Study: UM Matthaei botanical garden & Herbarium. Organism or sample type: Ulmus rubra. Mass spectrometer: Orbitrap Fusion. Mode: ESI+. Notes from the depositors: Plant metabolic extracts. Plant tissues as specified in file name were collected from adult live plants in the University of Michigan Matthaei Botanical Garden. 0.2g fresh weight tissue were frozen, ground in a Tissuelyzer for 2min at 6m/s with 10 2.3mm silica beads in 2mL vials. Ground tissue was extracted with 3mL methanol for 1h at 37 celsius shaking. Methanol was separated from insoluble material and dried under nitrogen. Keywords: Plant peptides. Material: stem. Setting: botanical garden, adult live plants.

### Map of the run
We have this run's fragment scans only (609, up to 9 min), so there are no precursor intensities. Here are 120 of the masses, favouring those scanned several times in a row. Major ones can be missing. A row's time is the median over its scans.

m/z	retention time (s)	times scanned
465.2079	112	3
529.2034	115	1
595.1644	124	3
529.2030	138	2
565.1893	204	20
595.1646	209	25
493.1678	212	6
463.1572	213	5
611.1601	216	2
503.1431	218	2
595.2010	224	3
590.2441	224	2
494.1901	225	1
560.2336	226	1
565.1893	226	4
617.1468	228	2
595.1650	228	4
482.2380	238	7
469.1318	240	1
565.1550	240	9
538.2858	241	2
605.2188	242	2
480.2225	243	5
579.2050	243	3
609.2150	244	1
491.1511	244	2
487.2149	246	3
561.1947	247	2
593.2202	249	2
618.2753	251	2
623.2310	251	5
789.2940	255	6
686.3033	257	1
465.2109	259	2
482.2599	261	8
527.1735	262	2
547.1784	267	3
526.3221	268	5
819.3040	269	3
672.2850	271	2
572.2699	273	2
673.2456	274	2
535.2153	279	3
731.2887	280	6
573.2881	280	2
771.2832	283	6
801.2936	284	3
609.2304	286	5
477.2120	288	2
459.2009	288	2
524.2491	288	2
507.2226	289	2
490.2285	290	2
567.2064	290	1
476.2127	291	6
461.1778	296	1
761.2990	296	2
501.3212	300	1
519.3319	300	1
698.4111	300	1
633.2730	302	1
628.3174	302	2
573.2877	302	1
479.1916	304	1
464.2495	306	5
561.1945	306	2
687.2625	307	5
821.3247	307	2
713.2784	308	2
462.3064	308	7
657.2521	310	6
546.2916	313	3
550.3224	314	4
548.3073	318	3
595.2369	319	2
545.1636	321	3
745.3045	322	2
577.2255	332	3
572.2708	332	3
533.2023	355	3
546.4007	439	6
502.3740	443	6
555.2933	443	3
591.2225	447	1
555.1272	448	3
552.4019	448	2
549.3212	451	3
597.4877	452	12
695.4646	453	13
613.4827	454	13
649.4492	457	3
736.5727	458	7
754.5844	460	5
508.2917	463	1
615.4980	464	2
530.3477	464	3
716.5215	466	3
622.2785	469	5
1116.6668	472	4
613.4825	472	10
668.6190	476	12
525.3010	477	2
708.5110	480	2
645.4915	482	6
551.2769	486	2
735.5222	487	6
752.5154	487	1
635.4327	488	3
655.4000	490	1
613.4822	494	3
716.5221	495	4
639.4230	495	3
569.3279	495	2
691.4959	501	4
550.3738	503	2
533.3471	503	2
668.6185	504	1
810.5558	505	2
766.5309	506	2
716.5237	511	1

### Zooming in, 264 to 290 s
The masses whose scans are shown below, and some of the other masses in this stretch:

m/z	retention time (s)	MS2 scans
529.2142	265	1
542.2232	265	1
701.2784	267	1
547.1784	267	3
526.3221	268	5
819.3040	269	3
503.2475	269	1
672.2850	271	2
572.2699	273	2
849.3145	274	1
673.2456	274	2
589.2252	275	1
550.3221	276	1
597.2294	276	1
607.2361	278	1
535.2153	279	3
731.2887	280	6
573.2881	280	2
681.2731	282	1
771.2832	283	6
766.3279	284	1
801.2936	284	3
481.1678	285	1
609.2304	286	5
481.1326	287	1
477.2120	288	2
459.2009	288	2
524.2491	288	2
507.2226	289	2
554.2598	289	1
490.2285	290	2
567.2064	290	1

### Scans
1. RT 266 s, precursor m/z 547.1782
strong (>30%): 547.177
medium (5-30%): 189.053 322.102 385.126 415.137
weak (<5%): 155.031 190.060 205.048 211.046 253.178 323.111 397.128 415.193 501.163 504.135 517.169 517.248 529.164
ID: Ion C25H32NaO12+, likely [M+Na]+ of C25H32O12; structure open. Estimated probability 0.96.
Peak formulas, by exact mass:
155.031 C5H8NaO4+
189.053 C9H10NaO3+
190.060 C9H11NaO3+•
205.048 C9H10NaO4+
253.178 C13H26NaO3+
322.102 C14H19NaO7+•
323.111 C14H20NaO7+
385.126 C19H22NaO7+
415.137 C20H24NaO8+
517.169 C24H30NaO11+ (loss of CH2O)
547.177 C25H32NaO12+ (precursor)

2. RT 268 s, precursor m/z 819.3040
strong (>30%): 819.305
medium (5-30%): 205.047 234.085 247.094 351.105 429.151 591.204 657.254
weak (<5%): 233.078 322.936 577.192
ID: Ion C38H52NaO18+, likely [M+Na]+ of C38H52O18; structure open. Estimated probability 0.93. Likely class: Lignan glycosides.
Peak formulas, by exact mass:
205.047 C9H10NaO4+
233.078 C11H14NaO4+
247.094 C12H16NaO4+
351.105 C15H20NaO8+
591.204 C27H36NaO13+
657.254 C32H42NaO13+
819.305 C38H52NaO18+ (precursor)
Candidates for C38H52O18 [M+Na]+, with the chance of each:
COc1cc(C(O)C(CO)Oc2c(OC)cc(C(O)C(CO)Oc3c(OC)cc(CCCO)cc3OC)cc2OC)ccc1OC1OC(CO)C(O)C(O)C1O (in silico) (12%)
none of these (88%)

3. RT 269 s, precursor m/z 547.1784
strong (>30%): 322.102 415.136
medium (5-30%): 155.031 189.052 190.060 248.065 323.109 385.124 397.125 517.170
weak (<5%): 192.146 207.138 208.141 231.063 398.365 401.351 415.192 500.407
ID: Ion C25H32NaO12+, likely [M+Na]+ of C25H32O12; structure open. Estimated probability 0.98.
Peak formulas, by exact mass:
155.031 C5H8NaO4+
189.052 C9H10NaO3+
190.060 C9H11NaO3+•
322.102 C14H19NaO7+•
323.109 C14H20NaO7+
385.124 C19H22NaO7+
397.125 C20H22NaO7+
415.136 C20H24NaO8+
517.170 C24H30NaO11+ (loss of CH2O)

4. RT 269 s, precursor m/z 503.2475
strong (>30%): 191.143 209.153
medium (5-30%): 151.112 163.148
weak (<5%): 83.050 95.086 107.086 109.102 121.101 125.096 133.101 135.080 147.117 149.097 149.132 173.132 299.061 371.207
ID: Composition C24H39O11+; not identified further. Estimated probability 0.99. Likely class: Fatty Acyls.
Peak formulas, by exact mass:
151.112 C10H15O+
163.148 C12H19+
191.143 C13H19O+
209.153 C13H21O2+

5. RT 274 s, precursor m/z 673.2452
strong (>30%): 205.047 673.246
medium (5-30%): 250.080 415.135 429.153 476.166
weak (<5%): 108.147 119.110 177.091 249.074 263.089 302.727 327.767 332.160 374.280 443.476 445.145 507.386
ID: Ion C32H42NaO14+, likely [M+Na]+ of C32H42O14; structure open. Estimated probability 0.96.
Peak formulas, by exact mass:
177.091 C11H13O2+
205.047 C9H10NaO4+
249.074 C11H14NaO5+
250.080 C11H15NaO5+•
263.089 C12H16NaO5+
415.135 C20H24NaO8+
673.246 C32H42NaO14+ (precursor)
Candidates for C32H42O14 [M+Na]+, with the chance of each:
COc1cc(C(O)C(CO)Oc2c(OC)cc(C(O)C(CO)Oc3c(OC)cc(CC(O)CO)cc3OC)cc2OC)ccc1O (34%)
COc1cc(C(O)C(CO)Oc2c(OC)cc(C(O)C(CO)Oc3c(OC)cc(C(C)O)cc3OC)cc2OC)cc(OC)c1O (in silico) (5%)
none of these (61%)

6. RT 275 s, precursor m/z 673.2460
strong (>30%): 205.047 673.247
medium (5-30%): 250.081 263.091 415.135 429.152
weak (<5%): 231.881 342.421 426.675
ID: Ion C32H42NaO14+, likely [M+Na]+ of C32H42O14; structure open. Estimated probability 0.95.
Peak formulas, by exact mass:
205.047 C9H10NaO4+
250.081 C11H15NaO5+•
415.135 C20H24NaO8+
429.152 C21H26NaO8+
673.247 C32H42NaO14+ (precursor)
Candidates for C32H42O14 [M+Na]+, with the chance of each:
COc1cc(C(O)C(CO)Oc2c(OC)cc(C(O)C(CO)Oc3c(OC)cc(CC(O)CO)cc3OC)cc2OC)ccc1O (34%)
COc1cc(C(O)C(CO)Oc2c(OC)cc(C(O)C(CO)Oc3c(OC)cc(C(C)O)cc3OC)cc2OC)cc(OC)c1O (in silico) (5%)
none of these (61%)

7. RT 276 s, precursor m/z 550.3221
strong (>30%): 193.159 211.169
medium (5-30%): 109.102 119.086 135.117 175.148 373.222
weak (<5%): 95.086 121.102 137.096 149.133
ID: Ion C26H48NO11+, likely [M+NH4]+ of C26H44O11; structure open. Estimated probability 0.96. Likely class: Fatty Acyls.
Peak formulas, by exact mass:
109.102 C8H13+
119.086 C9H11+
135.117 C10H15+
175.148 C13H19+
193.159 C13H21O+
211.169 C13H23O2+
373.222 C19H33O7+

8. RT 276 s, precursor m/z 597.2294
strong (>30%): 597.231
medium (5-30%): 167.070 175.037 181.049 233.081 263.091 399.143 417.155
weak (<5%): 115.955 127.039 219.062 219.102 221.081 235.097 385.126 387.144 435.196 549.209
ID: By mass alone: 127.039 C6H7O3+. Ranked ion formulas (unconfirmed): C27H37N2O13+, score 0.21.

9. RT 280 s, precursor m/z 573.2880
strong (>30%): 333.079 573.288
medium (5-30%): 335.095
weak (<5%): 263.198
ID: Ion C26H46NaO12+, likely [M+Na]+ of C26H46O12; structure open. Estimated probability 0.97.
Peak formulas, by exact mass:
263.198 C15H28NaO2+
333.079 C11H18NaO10+
335.095 C11H20NaO10+
573.288 C26H46NaO12+ (precursor)

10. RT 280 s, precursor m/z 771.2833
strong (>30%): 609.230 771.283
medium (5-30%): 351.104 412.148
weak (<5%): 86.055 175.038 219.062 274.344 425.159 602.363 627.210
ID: Ion C37H48NaO16+, likely [M+Na]+ of C37H48O16; structure open. Estimated probability 0.96.
Peak formulas, by exact mass:
175.038 C8H8NaO3+
351.104 C15H20NaO8+
609.230 C31H38NaO11+
627.210 C32H35O13+
771.283 C37H48NaO16+ (precursor)
Candidates for C37H48O16 [M+Na]+, with the chance of each:
COc1cc(C(O)C(CO)Oc2c(OC)cc(C3Oc4c(OC)cc(CCCO)cc4C3CO)cc2OC)ccc1OC1OC(CO)C(O)C(O)C1O (in silico) (13%)
COc1cc(CC2COC(c3cc(OC)c(OC(CO)C(O)c4ccc(OC5OC(CO)C(O)C(O)C5O)c(OC)c4)c(OC)c3)C2CO)ccc1O (in silico) (7%)
none of these (80%)

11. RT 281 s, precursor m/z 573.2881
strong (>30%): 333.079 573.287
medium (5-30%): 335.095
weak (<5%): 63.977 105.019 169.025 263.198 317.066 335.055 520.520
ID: Ion C26H46NaO12+, likely [M+Na]+ of C26H46O12; structure open. Estimated probability 0.97.
Peak formulas, by exact mass:
333.079 C11H18NaO10+
335.095 C11H20NaO10+
573.287 C26H46NaO12+ (precursor)

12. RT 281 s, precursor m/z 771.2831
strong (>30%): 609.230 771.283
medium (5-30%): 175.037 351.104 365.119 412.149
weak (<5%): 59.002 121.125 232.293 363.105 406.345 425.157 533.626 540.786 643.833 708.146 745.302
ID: Ion C37H48NaO16+, likely [M+Na]+ of C37H48O16; structure open. Estimated probability 0.96.
Peak formulas, by exact mass:
175.037 C8H8NaO3+
351.104 C15H20NaO8+
363.105 C16H20NaO8+
365.119 C25H17O3+
412.149 C21H25NaO7+•
425.157 C22H26NaO7+
609.230 C31H38NaO11+
771.283 C37H48NaO16+ (precursor)
Candidates for C37H48O16 [M+Na]+, with the chance of each:
COc1cc(C(O)C(CO)Oc2c(OC)cc(C3Oc4c(OC)cc(CCCO)cc4C3CO)cc2OC)ccc1OC1OC(CO)C(O)C(O)C1O (in silico) (13%)
COc1cc(CC2COC(c3cc(OC)c(OC(CO)C(O)c4ccc(OC5OC(CO)C(O)C(O)C5O)c(OC)c4)c(OC)c3)C2CO)ccc1O (in silico) (7%)
none of these (80%)

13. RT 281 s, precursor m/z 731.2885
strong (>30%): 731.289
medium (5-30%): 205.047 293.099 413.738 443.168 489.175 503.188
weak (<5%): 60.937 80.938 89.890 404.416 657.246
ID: Ion formula probably C35H48NaO15+. Estimated probability 0.71.
Peak formulas, by exact mass:
205.047 C9H10NaO4+
293.099 C13H18NaO6+
503.188 C24H32NaO10+
731.289 C35H48NaO15+ (precursor)

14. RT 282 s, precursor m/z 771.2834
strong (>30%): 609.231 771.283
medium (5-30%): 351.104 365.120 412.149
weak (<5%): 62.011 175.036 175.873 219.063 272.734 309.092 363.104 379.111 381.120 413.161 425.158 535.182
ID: Ion C37H48NaO16+, likely [M+Na]+ of C37H48O16; structure open. Estimated probability 0.98.
Peak formulas, by exact mass:
175.036 C8H8NaO3+
219.063 C10H12NaO4+
309.092 C22H13O2+
351.104 C15H20NaO8+
363.104 C16H20NaO8+
365.120 C16H22NaO8+
381.120 C18H21O9+
412.149 C21H25NaO7+•
413.161 C23H25O7+
535.182 C26H31O12+
609.231 C31H38NaO11+
771.283 C37H48NaO16+ (precursor)
Candidates for C37H48O16 [M+Na]+, with the chance of each:
COc1cc(C(O)C(CO)Oc2c(OC)cc(C3Oc4c(OC)cc(CCCO)cc4C3CO)cc2OC)ccc1OC1OC(CO)C(O)C(O)C1O (in silico) (13%)
COc1cc(CC2COC(c3cc(OC)c(OC(CO)C(O)c4ccc(OC5OC(CO)C(O)C(O)C5O)c(OC)c4)c(OC)c3)C2CO)ccc1O (in silico) (7%)
none of these (80%)

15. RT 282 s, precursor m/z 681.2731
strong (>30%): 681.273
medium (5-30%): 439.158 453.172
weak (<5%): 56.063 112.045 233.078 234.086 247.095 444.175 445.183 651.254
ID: Ion C31H46NaO15+, likely [M+Na]+ of C31H46O15; structure open. Another ion of the same compound would help confirm this. Estimated probability 0.72.
Peak formulas, by exact mass:
233.078 C11H14NaO4+
234.086 C11H15NaO4+•
247.095 C12H16NaO4+
439.158 C19H28NaO10+
444.175 C22H29NaO8+•
445.183 C22H30NaO8+
453.172 C20H30NaO10+
681.273 C31H46NaO15+ (precursor)

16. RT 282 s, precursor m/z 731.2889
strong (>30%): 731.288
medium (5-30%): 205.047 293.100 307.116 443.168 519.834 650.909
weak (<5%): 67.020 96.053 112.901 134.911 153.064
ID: Ion formula probably C35H48NaO15+. This scan alone may not settle the call. Estimated probability 0.69.
Peak formulas, by exact mass:
205.047 C9H10NaO4+
293.100 C13H18NaO6+
307.116 C14H20NaO6+
443.168 C22H28NaO8+
731.288 C35H48NaO15+ (precursor)

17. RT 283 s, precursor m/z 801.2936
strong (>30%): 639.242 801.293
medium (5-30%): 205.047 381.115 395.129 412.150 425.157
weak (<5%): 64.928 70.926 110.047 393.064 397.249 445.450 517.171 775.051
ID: Ion C38H50NaO17+, likely [M+Na]+ of C38H50O17; structure open. Estimated probability 0.96. Likely class: 2-arylbenzofuran flavonoids.
Peak formulas, by exact mass:
205.047 C9H10NaO4+
381.115 C16H22NaO9+
393.064 C12H18NaO13+
395.129 C26H19O4+
397.249 C27H34NaO+
412.150 C21H25NaO7+•
425.157 C22H26NaO7+
517.171 C26H29O11+
639.242 C32H40NaO12+
801.293 C38H50NaO17+ (precursor)
Candidates for C38H50O17 [M+Na]+, with the chance of each:
COc1cc(C2Oc3c(OC)cc(CCCO)cc3C2CO)cc(OC)c1OC(CO)C(O)c1cc(OC)c(OC2OC(CO)C(O)C(O)C2O)c(OC)c1 (in silico) (14%)
none of these (86%)

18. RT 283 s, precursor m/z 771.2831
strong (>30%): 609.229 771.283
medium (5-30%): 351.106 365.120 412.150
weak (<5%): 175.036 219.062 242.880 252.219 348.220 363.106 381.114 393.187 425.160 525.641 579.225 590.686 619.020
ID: Ion C37H48NaO16+, likely [M+Na]+ of C37H48O16; structure open. Estimated probability 0.97.
Peak formulas, by exact mass:
175.036 C8H8NaO3+
219.062 C10H12NaO4+
365.120 C16H22NaO8+
412.150 C21H25NaO7+•
425.160 C24H25O7+
609.229 C31H38NaO11+
771.283 C37H48NaO16+ (precursor)
Candidates for C37H48O16 [M+Na]+, with the chance of each:
COc1cc(C(O)C(CO)Oc2c(OC)cc(C3Oc4c(OC)cc(CCCO)cc4C3CO)cc2OC)ccc1OC1OC(CO)C(O)C(O)C1O (in silico) (13%)
COc1cc(CC2COC(c3cc(OC)c(OC(CO)C(O)c4ccc(OC5OC(CO)C(O)C(O)C5O)c(OC)c4)c(OC)c3)C2CO)ccc1O (in silico) (7%)
none of these (80%)

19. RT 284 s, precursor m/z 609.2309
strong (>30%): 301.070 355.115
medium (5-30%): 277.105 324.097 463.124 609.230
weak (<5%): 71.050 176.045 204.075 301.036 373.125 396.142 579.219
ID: Ion C31H38NaO11+, likely [M+Na]+ of C31H38O11; structure open. Estimated probability 0.94.
Peak formulas, by exact mass:
277.105 C13H18NaO5+
301.070 C16H13O6+
324.097 C17H17NaO5+•
355.115 C18H20NaO6+
609.230 C31H38NaO11+ (precursor)

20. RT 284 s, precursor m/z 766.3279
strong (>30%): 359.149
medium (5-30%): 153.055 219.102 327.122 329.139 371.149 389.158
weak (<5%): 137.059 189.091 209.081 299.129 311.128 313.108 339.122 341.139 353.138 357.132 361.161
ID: Comes out with scan 10, and together they fit one molecule, C37H48O16, as [M+Na]+ there and [M+NH4]+ here. That would make the ion C37H52NO16+.
Peak formulas, by exact mass:
153.055 C8H9O3+
219.102 C13H15O3+
327.122 C19H19O5+
329.139 C19H21O5+
341.139 C20H21O5+
359.149 C20H23O6+
371.149 C21H23O6+
389.158 C21H25O7+

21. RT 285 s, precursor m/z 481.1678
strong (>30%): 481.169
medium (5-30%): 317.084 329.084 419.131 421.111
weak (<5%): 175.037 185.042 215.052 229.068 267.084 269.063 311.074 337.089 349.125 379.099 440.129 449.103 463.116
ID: Ion formula probably C21H30NaO11+. Estimated probability 0.51.
Peak formulas, by exact mass:
175.037 C8H8NaO3+
185.042 C6H10NaO5+
215.052 C7H12NaO6+
229.068 C8H14NaO6+
267.084 C11H16NaO6+
269.063 C10H14NaO7+
311.074 C12H16NaO8+
317.084 C11H18NaO9+
329.084 C12H18NaO9+
337.089 C14H18NaO8+
349.125 C16H22NaO7+
379.099 C16H20NaO9+
419.131 C19H24NaO9+ (loss of C2H6O2)
421.111 C18H22NaO10+ (loss of C3H8O)
481.169 C21H30NaO11+ (precursor)

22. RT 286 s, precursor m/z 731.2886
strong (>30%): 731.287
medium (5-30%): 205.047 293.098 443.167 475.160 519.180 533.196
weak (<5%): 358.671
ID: Ion formula probably C35H48NaO15+. Estimated probability 0.53.
Peak formulas, by exact mass:
205.047 C9H10NaO4+
293.098 C13H18NaO6+
443.167 C22H28NaO8+
731.287 C35H48NaO15+ (precursor)

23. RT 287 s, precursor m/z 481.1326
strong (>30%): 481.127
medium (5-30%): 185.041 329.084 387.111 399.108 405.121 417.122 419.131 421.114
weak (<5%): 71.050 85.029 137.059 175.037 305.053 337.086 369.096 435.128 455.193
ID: Mass differences fit CH2O2 to 435.128, C2H4O2 to 421.114. By mass alone: 85.029 C4H5O2+, 71.050 C4H7O+.

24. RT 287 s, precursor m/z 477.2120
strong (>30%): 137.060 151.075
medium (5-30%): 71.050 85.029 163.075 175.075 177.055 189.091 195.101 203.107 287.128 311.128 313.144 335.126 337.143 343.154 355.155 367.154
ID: Ion C25H33O9+, likely [M+H]+ of C25H32O9; structure open. Estimated probability 0.85.
Peak formulas, by exact mass:
71.050 C4H7O+
85.029 C4H5O2+
137.060 C8H9O2+
151.075 C9H11O2+
163.075 C10H11O2+
175.075 C11H11O2+
177.055 C10H9O3+
189.091 C12H13O2+
195.101 C11H15O3+
203.107 C13H15O2+
287.128 C17H19O4+
311.128 C19H19O4+
313.144 C19H21O4+
343.154 C20H23O5+
355.155 C21H23O5+
367.154 C22H23O5+

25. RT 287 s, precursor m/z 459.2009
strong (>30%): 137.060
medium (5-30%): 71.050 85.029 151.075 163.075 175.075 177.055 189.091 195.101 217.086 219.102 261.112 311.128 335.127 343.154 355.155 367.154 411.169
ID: Appears at about the same time as scan 24, and together they fit one molecule, C25H32O9, as [M+H]+ there and [M+H-H2O]+ here. So this ion is probably C25H31O8+.
Peak formulas, by exact mass:
71.050 C4H7O+
85.029 C4H5O2+
137.060 C8H9O2+
151.075 C9H11O2+
163.075 C10H11O2+
175.075 C11H11O2+
177.055 C10H9O3+
189.091 C12H13O2+
195.101 C11H15O3+
217.086 C13H13O3+
219.102 C13H15O3+
261.112 C15H17O4+
311.128 C19H19O4+
343.154 C20H23O5+
355.155 C21H23O5+
367.154 C22H23O5+ (loss of C3H8O3)

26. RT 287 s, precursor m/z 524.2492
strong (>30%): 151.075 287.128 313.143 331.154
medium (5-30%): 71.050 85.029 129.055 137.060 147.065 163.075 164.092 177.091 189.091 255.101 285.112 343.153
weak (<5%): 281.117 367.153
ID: Level 3: C26H34O10 | [M+NH4]+ | Icariside E4 or isomer | COc1cc(C2Oc3c(OC)cc(CCCO)cc3C2CO)ccc1OC1OC(C)C(O)C(O)C1O. Class: Phenylpropanoids and polyketides > 2-arylbenzofuran flavonoids.
Peak formulas, by exact mass:
71.050 C4H7O+
85.029 C4H5O2+
129.055 C6H9O3+
137.060 C8H9O2+
147.065 C6H11O4+
151.075 C9H11O2+
163.075 C10H11O2+
164.092 C6H14NO4+
177.091 C11H13O2+
287.128 C17H19O4+
313.143 C19H21O4+
331.154 C19H23O5+
343.153 C20H23O5+

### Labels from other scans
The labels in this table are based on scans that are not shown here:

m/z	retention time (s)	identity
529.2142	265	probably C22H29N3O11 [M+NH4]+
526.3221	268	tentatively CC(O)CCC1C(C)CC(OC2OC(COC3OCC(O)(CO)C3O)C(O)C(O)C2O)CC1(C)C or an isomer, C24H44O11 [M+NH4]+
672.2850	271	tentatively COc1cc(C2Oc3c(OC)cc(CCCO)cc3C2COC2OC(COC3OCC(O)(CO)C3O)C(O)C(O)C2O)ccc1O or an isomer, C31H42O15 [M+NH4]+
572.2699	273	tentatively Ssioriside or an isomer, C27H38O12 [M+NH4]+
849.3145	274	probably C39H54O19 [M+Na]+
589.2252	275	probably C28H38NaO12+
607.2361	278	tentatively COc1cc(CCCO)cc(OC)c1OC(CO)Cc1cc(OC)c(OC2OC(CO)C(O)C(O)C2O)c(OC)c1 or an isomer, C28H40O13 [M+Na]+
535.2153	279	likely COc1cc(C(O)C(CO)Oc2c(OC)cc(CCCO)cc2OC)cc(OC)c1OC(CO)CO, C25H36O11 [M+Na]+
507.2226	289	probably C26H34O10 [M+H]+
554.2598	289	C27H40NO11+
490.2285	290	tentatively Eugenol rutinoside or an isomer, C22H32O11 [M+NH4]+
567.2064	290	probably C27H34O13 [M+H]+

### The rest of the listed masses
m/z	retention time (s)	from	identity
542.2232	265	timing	probably [M+NH4]+ of the molecule that gives 547.1784 (C25H32O12)
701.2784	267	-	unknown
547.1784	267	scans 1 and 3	probably C25H32O12 [M+Na]+
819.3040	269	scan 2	probably C38H52O18 [M+Na]+
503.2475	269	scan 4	C24H39O11+
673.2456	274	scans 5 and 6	probably C32H42O14 [M+Na]+
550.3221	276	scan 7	probably C26H44O11 [M+NH4]+
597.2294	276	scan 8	unknown
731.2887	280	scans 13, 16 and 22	tentatively C35H48NaO15+
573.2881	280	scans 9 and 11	probably C26H46O12 [M+Na]+
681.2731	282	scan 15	probably C31H46O15 [M+Na]+
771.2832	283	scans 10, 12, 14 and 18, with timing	probably [M+Na]+ of the molecule that gives 766.3279 (C37H48O16)
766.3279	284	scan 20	probably C37H48O16 [M+NH4]+
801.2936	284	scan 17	probably C38H50O17 [M+Na]+
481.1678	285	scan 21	tentatively C21H30NaO11+
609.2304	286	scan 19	probably C31H38O11 [M+Na]+
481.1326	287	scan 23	unknown
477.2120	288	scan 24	probably C25H32O9 [M+H]+
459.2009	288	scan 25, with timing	probably [M+H-H2O]+ of the molecule that gives 477.2120 (C25H32O9)
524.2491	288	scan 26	tentatively Icariside E4 or an isomer, C26H34O10 [M+NH4]+

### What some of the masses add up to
- At 267 s, 2 masses probably come from one molecule, C25H32O12: 547.1784 [M+Na]+ and 542.2232 [M+NH4]+.
- At 284 s, 2 masses probably come from one molecule, C37H48O16: 766.3279 [M+NH4]+ and 771.2832 [M+Na]+.
- At 288 s, 2 masses probably come from one molecule, C25H32O9: 477.2120 [M+H]+ and 459.2009 [M+H-H2O]+.